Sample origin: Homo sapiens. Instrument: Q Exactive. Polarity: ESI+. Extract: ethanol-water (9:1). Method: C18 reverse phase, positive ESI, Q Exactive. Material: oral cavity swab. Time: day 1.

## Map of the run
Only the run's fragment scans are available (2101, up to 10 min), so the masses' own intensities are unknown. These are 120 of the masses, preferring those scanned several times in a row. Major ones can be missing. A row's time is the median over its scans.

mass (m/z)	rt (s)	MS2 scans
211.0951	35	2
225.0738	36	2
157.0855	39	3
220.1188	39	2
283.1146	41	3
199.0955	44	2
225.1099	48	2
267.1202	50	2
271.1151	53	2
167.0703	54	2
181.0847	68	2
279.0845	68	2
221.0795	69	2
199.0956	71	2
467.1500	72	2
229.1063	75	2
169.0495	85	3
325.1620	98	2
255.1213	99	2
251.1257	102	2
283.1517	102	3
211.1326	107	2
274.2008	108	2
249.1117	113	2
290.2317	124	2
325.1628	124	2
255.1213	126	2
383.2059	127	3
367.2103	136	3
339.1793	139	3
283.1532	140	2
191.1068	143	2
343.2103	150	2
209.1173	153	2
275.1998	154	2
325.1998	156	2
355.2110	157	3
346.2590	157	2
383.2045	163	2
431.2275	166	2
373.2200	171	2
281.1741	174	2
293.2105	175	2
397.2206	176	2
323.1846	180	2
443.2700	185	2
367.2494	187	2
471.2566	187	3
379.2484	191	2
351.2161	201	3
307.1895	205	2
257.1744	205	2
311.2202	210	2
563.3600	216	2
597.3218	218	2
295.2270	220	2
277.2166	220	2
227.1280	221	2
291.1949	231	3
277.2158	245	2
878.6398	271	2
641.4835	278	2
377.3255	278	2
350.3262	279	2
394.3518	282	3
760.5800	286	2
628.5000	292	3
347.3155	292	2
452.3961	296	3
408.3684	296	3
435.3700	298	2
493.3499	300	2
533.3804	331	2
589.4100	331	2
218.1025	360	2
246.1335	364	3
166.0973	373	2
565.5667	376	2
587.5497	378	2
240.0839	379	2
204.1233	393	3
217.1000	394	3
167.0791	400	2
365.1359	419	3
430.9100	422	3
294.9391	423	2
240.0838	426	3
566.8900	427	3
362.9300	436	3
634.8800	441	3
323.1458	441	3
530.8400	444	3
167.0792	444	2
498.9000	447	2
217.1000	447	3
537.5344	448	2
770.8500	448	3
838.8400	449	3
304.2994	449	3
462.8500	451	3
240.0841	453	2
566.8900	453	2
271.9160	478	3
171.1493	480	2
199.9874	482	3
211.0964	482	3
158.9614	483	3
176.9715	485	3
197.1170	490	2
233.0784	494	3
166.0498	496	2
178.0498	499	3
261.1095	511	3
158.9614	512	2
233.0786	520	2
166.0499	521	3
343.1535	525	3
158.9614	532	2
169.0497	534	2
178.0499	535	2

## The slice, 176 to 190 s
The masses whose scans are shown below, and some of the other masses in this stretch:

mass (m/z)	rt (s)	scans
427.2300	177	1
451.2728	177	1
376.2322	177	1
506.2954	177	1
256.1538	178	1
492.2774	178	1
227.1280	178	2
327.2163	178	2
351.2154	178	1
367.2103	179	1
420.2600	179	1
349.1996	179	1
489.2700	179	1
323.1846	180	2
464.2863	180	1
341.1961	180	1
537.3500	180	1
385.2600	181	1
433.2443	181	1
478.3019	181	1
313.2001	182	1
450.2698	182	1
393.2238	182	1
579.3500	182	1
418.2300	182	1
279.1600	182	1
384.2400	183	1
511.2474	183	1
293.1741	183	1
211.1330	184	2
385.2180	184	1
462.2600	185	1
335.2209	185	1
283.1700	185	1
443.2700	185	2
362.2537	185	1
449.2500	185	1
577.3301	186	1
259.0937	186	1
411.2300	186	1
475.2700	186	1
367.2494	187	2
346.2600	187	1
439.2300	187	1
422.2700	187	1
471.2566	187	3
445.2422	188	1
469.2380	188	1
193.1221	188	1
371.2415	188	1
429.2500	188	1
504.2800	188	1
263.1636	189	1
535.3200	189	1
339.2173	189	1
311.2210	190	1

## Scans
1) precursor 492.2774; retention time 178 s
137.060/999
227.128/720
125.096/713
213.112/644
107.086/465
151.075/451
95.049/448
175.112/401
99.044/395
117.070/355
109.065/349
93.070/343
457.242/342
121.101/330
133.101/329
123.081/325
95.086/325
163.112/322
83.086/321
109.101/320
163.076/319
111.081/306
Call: Best ion formula, uncertain: C23H42NO10+.
Peak formulas, by exact mass: 457.242 = C23H37O9+ loss of H2O + NH3 | 227.128 = C12H19O4+ | 213.112 = C11H17O4+ | 175.112 = C12H15O+ | 163.112 = C11H15O+ | 163.076 = C10H11O2+ | 151.075 = C9H11O2+ | 137.060 = C8H9O2+ | 117.070 = C9H9+ | 111.081 = C7H11O+ | 109.101 = C8H13+ | 109.065 = C7H9O+ | 107.086 = C8H11+ | 99.044 = C5H7O2+ | 95.086 = C7H11+ | 95.049 = C6H7O+ | 93.070 = C7H9+ | 83.086 = C6H11+

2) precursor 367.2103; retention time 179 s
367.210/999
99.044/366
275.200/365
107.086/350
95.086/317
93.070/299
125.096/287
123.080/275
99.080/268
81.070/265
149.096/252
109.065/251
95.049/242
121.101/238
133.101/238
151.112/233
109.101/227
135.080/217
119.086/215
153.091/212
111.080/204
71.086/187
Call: C20H31O6+; most likely C20H30O6 as [M+H]+. No structure assigned.
Peak formulas, by exact mass: 367.210 = C20H31O6+ precursor | 275.200 = C18H27O2+ loss of C2H4O4 | 153.091 = C9H13O2+ | 151.112 = C10H15O+ | 119.086 = C9H11+ | 111.080 = C7H11O+ | 109.101 = C8H13+ | 109.065 = C7H9O+ | 107.086 = C8H11+ | 99.080 = C6H11O+ | 99.044 = C5H7O2+ | 95.086 = C7H11+ | 95.049 = C6H7O+ | 93.070 = C7H9+ | 81.070 = C6H9+ | 71.086 = C5H11+

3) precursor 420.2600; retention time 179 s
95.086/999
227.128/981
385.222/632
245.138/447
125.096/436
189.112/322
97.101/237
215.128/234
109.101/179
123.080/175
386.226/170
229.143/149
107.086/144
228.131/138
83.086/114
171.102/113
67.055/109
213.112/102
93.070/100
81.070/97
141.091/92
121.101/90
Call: Best ion formula, uncertain: C20H38NO8+.
Peak formulas, by exact mass: 385.222 = C20H33O7+ loss of H2O + NH3 | 245.138 = C12H21O5+ | 229.143 = C12H21O4+ | 227.128 = C12H19O4+ | 215.128 = C11H19O4+ | 213.112 = C11H17O4+ | 189.112 = C9H17O4+ | 171.102 = C9H15O3+ | 141.091 = C8H13O2+ | 109.101 = C8H13+ | 107.086 = C8H11+ | 97.101 = C7H13+ | 95.086 = C7H11+ | 93.070 = C7H9+ | 83.086 = C6H11+ | 81.070 = C6H9+ | 67.055 = C5H7+

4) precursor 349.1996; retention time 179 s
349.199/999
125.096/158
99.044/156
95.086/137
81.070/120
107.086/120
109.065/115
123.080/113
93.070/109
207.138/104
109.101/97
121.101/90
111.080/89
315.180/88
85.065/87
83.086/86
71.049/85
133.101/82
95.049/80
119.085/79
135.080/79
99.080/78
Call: Elutes with scan 2, and the two masses fit one molecule, C20H30O6, as [M+H]+ there and [M+H-H2O]+ here. From this scan alone: Best ion formula, uncertain: C18H30NaO5+.
Peak formulas, by exact mass: 349.199 = C18H30NaO5+ precursor | 207.138 = C13H19O2+ | 119.085 = C9H11+ | 111.080 = C7H11O+ | 109.101 = C8H13+ | 109.065 = C7H9O+ | 107.086 = C8H11+ | 99.080 = C6H11O+ | 99.044 = C5H7O2+ | 95.086 = C7H11+ | 95.049 = C6H7O+ | 93.070 = C7H9+ | 85.065 = C5H9O+ | 83.086 = C6H11+ | 81.070 = C6H9+ | 71.049 = C4H7O+

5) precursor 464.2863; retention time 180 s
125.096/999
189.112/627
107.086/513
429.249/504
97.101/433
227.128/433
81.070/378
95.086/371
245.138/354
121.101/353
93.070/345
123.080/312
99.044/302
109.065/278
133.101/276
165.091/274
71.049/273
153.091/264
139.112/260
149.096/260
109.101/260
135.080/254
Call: Best ion formula, uncertain: C22H42NO9+.
Peak formulas, by exact mass: 429.249 = C22H37O8+ loss of H2O + NH3 | 245.138 = C12H21O5+ | 227.128 = C12H19O4+ | 189.112 = C9H17O4+ | 165.091 = C10H13O2+ | 153.091 = C9H13O2+ | 139.112 = C9H15O+ | 109.101 = C8H13+ | 109.065 = C7H9O+ | 107.086 = C8H11+ | 99.044 = C5H7O2+ | 97.101 = C7H13+ | 95.086 = C7H11+ | 93.070 = C7H9+ | 81.070 = C6H9+ | 71.049 = C4H7O+

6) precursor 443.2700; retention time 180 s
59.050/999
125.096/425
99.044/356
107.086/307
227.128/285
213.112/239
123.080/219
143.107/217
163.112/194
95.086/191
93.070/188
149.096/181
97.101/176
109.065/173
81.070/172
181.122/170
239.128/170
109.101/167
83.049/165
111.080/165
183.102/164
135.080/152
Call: Fragments with one fitting formula: 109.101 C8H13+, 107.086 C8H11+, 97.101 C7H13+, 95.086 C7H11+, 93.070 C7H9+, 81.070 C6H9+, 59.050 C3H7O+.

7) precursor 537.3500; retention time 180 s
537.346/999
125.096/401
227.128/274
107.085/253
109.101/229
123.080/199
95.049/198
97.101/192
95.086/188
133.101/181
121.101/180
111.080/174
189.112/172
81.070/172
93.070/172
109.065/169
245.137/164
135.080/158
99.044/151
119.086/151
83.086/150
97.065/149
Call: Fragments with one fitting formula: 119.086 C9H11+, 109.101 C8H13+, 107.085 C8H11+, 97.101 C7H13+, 95.086 C7H11+, 93.070 C7H9+, 83.086 C6H11+, 81.070 C6H9+.

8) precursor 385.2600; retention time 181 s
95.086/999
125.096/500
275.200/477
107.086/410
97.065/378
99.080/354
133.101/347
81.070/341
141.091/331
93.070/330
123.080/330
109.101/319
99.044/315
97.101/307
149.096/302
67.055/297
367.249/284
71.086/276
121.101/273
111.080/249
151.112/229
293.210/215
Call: Best ion formula, uncertain: C21H37O6+.
Peak formulas, by exact mass: 367.249 = C21H35O5+ loss of H2O | 293.210 = C18H29O3+ loss of C3H8O3 | 275.200 = C18H27O2+ | 151.112 = C10H15O+ | 141.091 = C8H13O2+ | 111.080 = C7H11O+ | 109.101 = C8H13+ | 107.086 = C8H11+ | 99.080 = C6H11O+ | 99.044 = C5H7O2+ | 97.101 = C7H13+ | 97.065 = C6H9O+ | 95.086 = C7H11+ | 93.070 = C7H9+ | 81.070 = C6H9+ | 71.086 = C5H11+ | 67.055 = C5H7+

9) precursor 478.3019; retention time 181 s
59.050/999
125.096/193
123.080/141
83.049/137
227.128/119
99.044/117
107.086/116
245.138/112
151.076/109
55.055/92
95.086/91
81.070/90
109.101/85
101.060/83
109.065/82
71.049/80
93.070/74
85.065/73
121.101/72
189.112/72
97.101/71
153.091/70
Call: C23H44NO9+; most likely C23H40O9 as [M+NH4]+. No structure assigned.
Peak formulas, by exact mass: 245.138 = C12H21O5+ | 227.128 = C12H19O4+ | 189.112 = C9H17O4+ | 153.091 = C9H13O2+ | 151.076 = C9H11O2+ | 109.101 = C8H13+ | 109.065 = C7H9O+ | 107.086 = C8H11+ | 101.060 = C5H9O2+ | 99.044 = C5H7O2+ | 97.101 = C7H13+ | 95.086 = C7H11+ | 93.070 = C7H9+ | 85.065 = C5H9O+ | 83.049 = C5H7O+ | 81.070 = C6H9+ | 71.049 = C4H7O+ | 59.050 = C3H7O+ | 55.055 = C4H7+

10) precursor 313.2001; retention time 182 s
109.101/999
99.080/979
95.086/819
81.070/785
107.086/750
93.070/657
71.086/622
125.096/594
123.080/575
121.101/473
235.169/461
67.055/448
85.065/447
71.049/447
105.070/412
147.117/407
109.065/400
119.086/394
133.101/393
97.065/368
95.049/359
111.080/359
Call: Composition C17H29O5+; not identified further. This ion alone may not settle the call.
Peak formulas, by exact mass: 235.169 = C15H23O2+ loss of C2H6O3 | 147.117 = C11H15+ | 119.086 = C9H11+ | 111.080 = C7H11O+ | 109.101 = C8H13+ | 109.065 = C7H9O+ | 107.086 = C8H11+ | 105.070 = C8H9+ | 99.080 = C6H11O+ | 97.065 = C6H9O+ | 95.086 = C7H11+ | 95.049 = C6H7O+ | 93.070 = C7H9+ | 85.065 = C5H9O+ | 81.070 = C6H9+ | 71.086 = C5H11+ | 71.049 = C4H7O+ | 67.055 = C5H7+

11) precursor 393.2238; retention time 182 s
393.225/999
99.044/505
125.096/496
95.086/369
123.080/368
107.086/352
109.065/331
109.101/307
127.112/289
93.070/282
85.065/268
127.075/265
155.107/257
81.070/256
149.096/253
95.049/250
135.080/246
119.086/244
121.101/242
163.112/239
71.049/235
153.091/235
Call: C20H34NaO6+; most likely C20H34O6 as [M+Na]+. No structure assigned. This scan alone may not settle the call.
Peak formulas, by exact mass: 393.225 = C20H34NaO6+ precursor | 163.112 = C11H15O+ | 155.107 = C9H15O2+ | 153.091 = C9H13O2+ | 127.112 = C8H15O+ | 127.075 = C7H11O2+ | 119.086 = C9H11+ | 109.101 = C8H13+ | 109.065 = C7H9O+ | 107.086 = C8H11+ | 99.044 = C5H7O2+ | 95.086 = C7H11+ | 95.049 = C6H7O+ | 93.070 = C7H9+ | 85.065 = C5H9O+ | 81.070 = C6H9+ | 71.049 = C4H7O+

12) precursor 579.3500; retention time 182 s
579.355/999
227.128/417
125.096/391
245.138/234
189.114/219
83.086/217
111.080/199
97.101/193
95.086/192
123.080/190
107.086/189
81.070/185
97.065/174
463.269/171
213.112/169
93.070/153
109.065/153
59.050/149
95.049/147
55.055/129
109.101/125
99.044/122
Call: Fragments with one fitting formula: 109.101 C8H13+, 107.086 C8H11+, 97.101 C7H13+, 95.086 C7H11+, 93.070 C7H9+, 83.086 C6H11+, 81.070 C6H9+, 59.050 C3H7O+, 55.055 C4H7+. Ranked ion formulas (unconfirmed): C32H51O9+, score 0.16; C30H52NaO9+, score 0.10.

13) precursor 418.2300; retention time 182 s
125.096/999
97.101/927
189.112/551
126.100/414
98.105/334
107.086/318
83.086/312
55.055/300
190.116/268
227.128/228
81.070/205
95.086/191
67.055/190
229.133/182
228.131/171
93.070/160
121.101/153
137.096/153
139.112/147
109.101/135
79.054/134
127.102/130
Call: Fragments with one fitting formula: 109.101 C8H13+, 107.086 C8H11+, 97.101 C7H13+, 95.086 C7H11+, 93.070 C7H9+, 83.086 C6H11+, 81.070 C6H9+, 79.054 C6H7+, 67.055 C5H7+, 55.055 C4H7+.

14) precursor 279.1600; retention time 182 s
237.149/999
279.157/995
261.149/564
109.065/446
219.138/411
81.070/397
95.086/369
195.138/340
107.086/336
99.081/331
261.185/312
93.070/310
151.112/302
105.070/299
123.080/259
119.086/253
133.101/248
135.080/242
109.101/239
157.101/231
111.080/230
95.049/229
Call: Composition C16H23O4+; not identified further.
Peak formulas, by exact mass: 279.157 = C16H23O4+ precursor | 261.149 = C16H21O3+ loss of H2O | 237.149 = C14H21O3+ loss of C2H2O | 219.138 = C14H19O2+ loss of C2H4O2 | 195.138 = C12H19O2+ loss of C4H4O2 | 157.101 = C12H13+ | 151.112 = C10H15O+ | 119.086 = C9H11+ | 111.080 = C7H11O+ | 109.101 = C8H13+ | 109.065 = C7H9O+ | 107.086 = C8H11+ | 105.070 = C8H9+ | 99.081 = C6H11O+ | 95.086 = C7H11+ | 95.049 = C6H7O+ | 93.070 = C7H9+ | 81.070 = C6H9+

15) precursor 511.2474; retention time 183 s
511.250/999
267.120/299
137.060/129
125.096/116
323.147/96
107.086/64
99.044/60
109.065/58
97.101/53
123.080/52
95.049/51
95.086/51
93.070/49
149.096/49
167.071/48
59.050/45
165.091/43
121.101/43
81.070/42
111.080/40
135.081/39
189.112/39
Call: Best ion formula, uncertain: C24H40NaO10+.
Peak formulas, by exact mass: 511.250 = C24H40NaO10+ precursor | 323.147 = C15H24NaO6+ | 267.120 = C12H20NaO5+ | 189.112 = C9H17O4+ | 167.071 = C9H11O3+ | 165.091 = C10H13O2+ | 137.060 = C8H9O2+ | 111.080 = C7H11O+ | 109.065 = C7H9O+ | 107.086 = C8H11+ | 99.044 = C5H7O2+ | 97.101 = C7H13+ | 95.086 = C7H11+ | 95.049 = C6H7O+ | 93.070 = C7H9+ | 81.070 = C6H9+ | 59.050 = C3H7O+

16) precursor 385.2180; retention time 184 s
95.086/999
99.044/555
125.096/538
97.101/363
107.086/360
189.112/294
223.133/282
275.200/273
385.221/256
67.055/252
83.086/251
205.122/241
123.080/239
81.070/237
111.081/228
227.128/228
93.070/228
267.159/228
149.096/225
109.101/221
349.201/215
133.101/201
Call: Best ion formula, uncertain: C18H34NaO7+. This ion alone may not settle the call.
Peak formulas, by exact mass: 385.221 = C18H34NaO7+ precursor | 267.159 = C15H23O4+ | 227.128 = C12H19O4+ | 205.122 = C13H17O2+ | 189.112 = C9H17O4+ | 111.081 = C7H11O+ | 109.101 = C8H13+ | 107.086 = C8H11+ | 99.044 = C5H7O2+ | 97.101 = C7H13+ | 95.086 = C7H11+ | 93.070 = C7H9+ | 83.086 = C6H11+ | 81.070 = C6H9+ | 67.055 = C5H7+

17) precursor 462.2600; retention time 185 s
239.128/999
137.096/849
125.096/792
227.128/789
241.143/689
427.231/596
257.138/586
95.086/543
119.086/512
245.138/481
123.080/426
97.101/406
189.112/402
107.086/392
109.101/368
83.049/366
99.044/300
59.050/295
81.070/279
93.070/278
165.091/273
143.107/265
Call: Fragments with one fitting formula: 119.086 C9H11+, 109.101 C8H13+, 107.086 C8H11+, 97.101 C7H13+, 95.086 C7H11+, 93.070 C7H9+, 81.070 C6H9+, 59.050 C3H7O+. Ranked ion formulas (unconfirmed): C24H36N3O6+, score 0.24.

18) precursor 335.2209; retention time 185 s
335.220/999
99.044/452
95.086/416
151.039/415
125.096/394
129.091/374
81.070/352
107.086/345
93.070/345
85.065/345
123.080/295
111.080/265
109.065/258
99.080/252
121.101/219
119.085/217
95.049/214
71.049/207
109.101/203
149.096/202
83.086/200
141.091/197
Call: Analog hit: FA 18:3;O2 | [M+H-H2O]+ | delta +42.0106 | +C2H2O. That gives C20H31O4+. The scaffold is a hypothesis.
Peak formulas, by exact mass: 335.220 = C20H31O4+ precursor | 119.085 = C9H11+ | 111.080 = C7H11O+ | 109.101 = C8H13+ | 109.065 = C7H9O+ | 107.086 = C8H11+ | 99.044 = C5H7O2+ | 95.086 = C7H11+ | 95.049 = C6H7O+ | 93.070 = C7H9+ | 85.065 = C5H9O+ | 83.086 = C6H11+ | 81.070 = C6H9+ | 71.049 = C4H7O+

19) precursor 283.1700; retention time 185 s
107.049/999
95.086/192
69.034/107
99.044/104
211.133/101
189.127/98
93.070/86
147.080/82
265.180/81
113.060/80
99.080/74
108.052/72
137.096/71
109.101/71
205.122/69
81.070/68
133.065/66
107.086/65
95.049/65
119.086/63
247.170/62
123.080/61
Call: Best ion formula, uncertain: C19H23O2+.
Peak formulas, by exact mass: 205.122 = C13H17O2+ loss of C6H6 | 189.127 = C13H17O+ loss of C6H6O | 147.080 = C10H11O+ | 137.096 = C9H13O+ | 133.065 = C9H9O+ | 119.086 = C9H11+ | 113.060 = C6H9O2+ | 109.101 = C8H13+ | 107.086 = C8H11+ | 107.049 = C7H7O+ | 99.080 = C6H11O+ | 99.044 = C5H7O2+ | 95.086 = C7H11+ | 95.049 = C6H7O+ | 93.070 = C7H9+ | 81.070 = C6H9+ | 69.034 = C4H5O+

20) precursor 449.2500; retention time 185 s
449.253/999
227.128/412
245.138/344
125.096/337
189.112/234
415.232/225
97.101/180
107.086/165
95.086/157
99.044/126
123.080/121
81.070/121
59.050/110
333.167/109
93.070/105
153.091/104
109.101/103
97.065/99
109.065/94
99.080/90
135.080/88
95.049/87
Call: Best ion formula, uncertain: C23H38NaO7+. This ion alone may not settle the call.
Peak formulas, by exact mass: 449.253 = C23H38NaO7+ precursor | 333.167 = C17H26NaO5+ | 245.138 = C12H21O5+ | 227.128 = C12H19O4+ | 189.112 = C9H17O4+ | 153.091 = C9H13O2+ | 109.101 = C8H13+ | 109.065 = C7H9O+ | 107.086 = C8H11+ | 99.080 = C6H11O+ | 99.044 = C5H7O2+ | 97.101 = C7H13+ | 97.065 = C6H9O+ | 95.086 = C7H11+ | 95.049 = C6H7O+ | 93.070 = C7H9+ | 81.070 = C6H9+ | 59.050 = C3H7O+

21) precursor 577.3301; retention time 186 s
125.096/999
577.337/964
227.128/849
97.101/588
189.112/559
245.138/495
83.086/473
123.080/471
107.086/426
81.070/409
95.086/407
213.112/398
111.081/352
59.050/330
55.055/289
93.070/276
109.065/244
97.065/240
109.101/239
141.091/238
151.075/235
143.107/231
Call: Fragments with one fitting formula: 109.101 C8H13+, 107.086 C8H11+, 97.101 C7H13+, 95.086 C7H11+, 93.070 C7H9+, 83.086 C6H11+, 81.070 C6H9+, 59.050 C3H7O+, 55.055 C4H7+. Ranked ion formulas (unconfirmed): C39H45O4+, score 0.40.

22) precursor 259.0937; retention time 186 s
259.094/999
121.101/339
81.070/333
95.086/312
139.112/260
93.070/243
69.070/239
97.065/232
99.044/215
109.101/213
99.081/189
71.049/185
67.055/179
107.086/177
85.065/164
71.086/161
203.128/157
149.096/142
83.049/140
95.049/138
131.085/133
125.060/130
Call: C13H16NaO4+; most likely C13H16O4 as [M+Na]+. No structure assigned.
Peak formulas, by exact mass: 259.094 = C13H16NaO4+ precursor | 139.112 = C9H15O+ | 131.085 = C10H11+ | 125.060 = C7H9O2+ | 109.101 = C8H13+ | 107.086 = C8H11+ | 99.081 = C6H11O+ | 99.044 = C5H7O2+ | 97.065 = C6H9O+ | 95.086 = C7H11+ | 95.049 = C6H7O+ | 93.070 = C7H9+ | 85.065 = C5H9O+ | 83.049 = C5H7O+ | 81.070 = C6H9+ | 71.086 = C5H11+ | 71.049 = C4H7O+ | 69.070 = C5H9+ | 67.055 = C5H7+

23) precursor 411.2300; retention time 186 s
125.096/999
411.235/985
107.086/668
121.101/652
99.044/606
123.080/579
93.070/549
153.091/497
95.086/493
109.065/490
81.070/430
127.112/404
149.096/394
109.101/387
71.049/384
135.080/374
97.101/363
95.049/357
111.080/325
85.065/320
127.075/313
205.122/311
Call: Fragments with one fitting formula: 109.101 C8H13+, 107.086 C8H11+, 97.101 C7H13+, 95.086 C7H11+, 93.070 C7H9+, 81.070 C6H9+, 71.049 C4H7O+. Ranked ion formulas (unconfirmed): C29H31O2+, score 0.29.

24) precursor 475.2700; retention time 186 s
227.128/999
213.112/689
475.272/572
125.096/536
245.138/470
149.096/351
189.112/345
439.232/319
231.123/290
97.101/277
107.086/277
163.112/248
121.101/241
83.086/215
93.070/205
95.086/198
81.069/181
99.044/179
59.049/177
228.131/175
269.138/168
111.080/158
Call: Fragments with one fitting formula: 107.086 C8H11+, 97.101 C7H13+, 95.086 C7H11+, 93.070 C7H9+, 83.086 C6H11+, 81.069 C6H9+, 59.049 C3H7O+. Ranked ion formulas (unconfirmed): C27H39O7+, score 0.42.

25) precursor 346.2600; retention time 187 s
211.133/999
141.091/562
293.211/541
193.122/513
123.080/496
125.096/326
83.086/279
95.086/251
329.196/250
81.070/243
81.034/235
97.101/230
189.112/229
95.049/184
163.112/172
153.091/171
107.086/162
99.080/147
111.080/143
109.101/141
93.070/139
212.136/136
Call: C18H36NO5+; most likely C18H32O5 as [M+NH4]+. No structure assigned.
Peak formulas, by exact mass: 293.211 = C18H29O3+ loss of 2 H2O + NH3 | 189.112 = C9H17O4+ | 163.112 = C11H15O+ | 153.091 = C9H13O2+ | 141.091 = C8H13O2+ | 111.080 = C7H11O+ | 109.101 = C8H13+ | 107.086 = C8H11+ | 99.080 = C6H11O+ | 97.101 = C7H13+ | 95.086 = C7H11+ | 95.049 = C6H7O+ | 93.070 = C7H9+ | 83.086 = C6H11+ | 81.070 = C6H9+ | 81.034 = C5H5O+

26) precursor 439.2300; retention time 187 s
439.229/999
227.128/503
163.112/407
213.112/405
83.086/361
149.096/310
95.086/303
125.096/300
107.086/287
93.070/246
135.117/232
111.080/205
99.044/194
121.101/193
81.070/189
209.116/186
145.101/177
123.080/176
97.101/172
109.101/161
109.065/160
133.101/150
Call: C21H36NaO8+; most likely C21H36O8 as [M+Na]+. No structure assigned. This scan alone may not settle the call.
Peak formulas, by exact mass: 439.229 = C21H36NaO8+ precursor | 227.128 = C12H19O4+ | 213.112 = C11H17O4+ | 209.116 = C10H18NaO3+ | 163.112 = C11H15O+ | 145.101 = C11H13+ | 135.117 = C10H15+ | 111.080 = C7H11O+ | 109.101 = C8H13+ | 109.065 = C7H9O+ | 107.086 = C8H11+ | 99.044 = C5H7O2+ | 97.101 = C7H13+ | 95.086 = C7H11+ | 93.070 = C7H9+ | 83.086 = C6H11+ | 81.070 = C6H9+

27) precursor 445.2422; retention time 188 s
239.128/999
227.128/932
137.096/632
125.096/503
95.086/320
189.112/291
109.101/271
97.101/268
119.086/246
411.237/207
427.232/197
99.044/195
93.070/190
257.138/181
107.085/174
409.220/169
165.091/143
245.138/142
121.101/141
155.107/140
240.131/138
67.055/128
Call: Composition C22H37O9+; not identified further.
Peak formulas, by exact mass: 427.232 = C22H35O8+ loss of H2O | 409.220 = C22H33O7+ loss of 2 H2O | 257.138 = C13H21O5+ | 245.138 = C12H21O5+ | 239.128 = C13H19O4+ | 227.128 = C12H19O4+ | 189.112 = C9H17O4+ | 165.091 = C10H13O2+ | 155.107 = C9H15O2+ | 137.096 = C9H13O+ | 119.086 = C9H11+ | 109.101 = C8H13+ | 107.085 = C8H11+ | 99.044 = C5H7O2+ | 97.101 = C7H13+ | 95.086 = C7H11+ | 93.070 = C7H9+ | 67.055 = C5H7+

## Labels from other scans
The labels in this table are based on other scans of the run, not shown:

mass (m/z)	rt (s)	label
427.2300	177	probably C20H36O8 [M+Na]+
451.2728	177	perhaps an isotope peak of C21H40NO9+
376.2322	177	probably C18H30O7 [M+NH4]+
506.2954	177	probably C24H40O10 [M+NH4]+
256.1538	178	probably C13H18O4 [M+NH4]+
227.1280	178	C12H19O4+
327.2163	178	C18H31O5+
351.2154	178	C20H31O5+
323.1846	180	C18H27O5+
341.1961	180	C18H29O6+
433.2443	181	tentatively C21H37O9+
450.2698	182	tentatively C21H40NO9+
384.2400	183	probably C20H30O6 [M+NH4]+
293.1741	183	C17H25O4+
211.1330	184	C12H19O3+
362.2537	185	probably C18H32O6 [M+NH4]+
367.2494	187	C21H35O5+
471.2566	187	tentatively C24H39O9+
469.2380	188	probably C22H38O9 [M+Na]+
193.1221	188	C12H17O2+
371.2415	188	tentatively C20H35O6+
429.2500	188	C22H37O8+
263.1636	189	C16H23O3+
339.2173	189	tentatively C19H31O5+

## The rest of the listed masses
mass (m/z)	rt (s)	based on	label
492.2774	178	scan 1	tentatively C23H42NO10+
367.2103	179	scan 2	probably C20H30O6 [M+H]+
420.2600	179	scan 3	tentatively C20H38NO8+
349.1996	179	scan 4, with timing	tentatively C18H30NaO5+, though it may just be [M+H-H2O]+ of the molecule that gives 367.2103 (C20H30O6)
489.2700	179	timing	probably [M+H]+ of the molecule that gives 506.2954 (C24H40O10)
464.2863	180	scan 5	tentatively C22H42NO9+
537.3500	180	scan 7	unlabelled
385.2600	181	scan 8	tentatively C21H37O6+
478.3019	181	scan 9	probably C23H40O9 [M+NH4]+
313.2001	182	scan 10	probably C17H29O5+
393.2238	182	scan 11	probably C20H34O6 [M+Na]+
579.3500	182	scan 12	unlabelled
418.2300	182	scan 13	unlabelled
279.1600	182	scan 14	C16H23O4+
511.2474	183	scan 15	tentatively C24H40NaO10+
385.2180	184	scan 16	tentatively C18H34NaO7+
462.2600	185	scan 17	unlabelled
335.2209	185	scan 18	C20H31O4+
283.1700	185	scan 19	tentatively C19H23O2+
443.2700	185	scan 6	unlabelled
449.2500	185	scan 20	tentatively C23H38NaO7+
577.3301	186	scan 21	unlabelled
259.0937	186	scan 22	probably C13H16O4 [M+Na]+
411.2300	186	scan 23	unlabelled
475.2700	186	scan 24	unlabelled
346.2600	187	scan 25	probably C18H32O5 [M+NH4]+
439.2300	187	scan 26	probably C21H36O8 [M+Na]+
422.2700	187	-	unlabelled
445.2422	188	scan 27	C22H37O9+
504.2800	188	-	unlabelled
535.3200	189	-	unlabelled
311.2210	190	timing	probably [M+H-H2O]+ of the molecule that gives 346.2600 (C18H32O5)

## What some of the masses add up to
- At 177 s, 2 masses probably come from one molecule, C24H40O10: 506.2954 [M+NH4]+ and 489.2700 [M+H]+.
- At 187 s, 2 masses probably come from one molecule, C18H32O5: 346.2600 [M+NH4]+ and 311.2210 [M+H-H2O]+.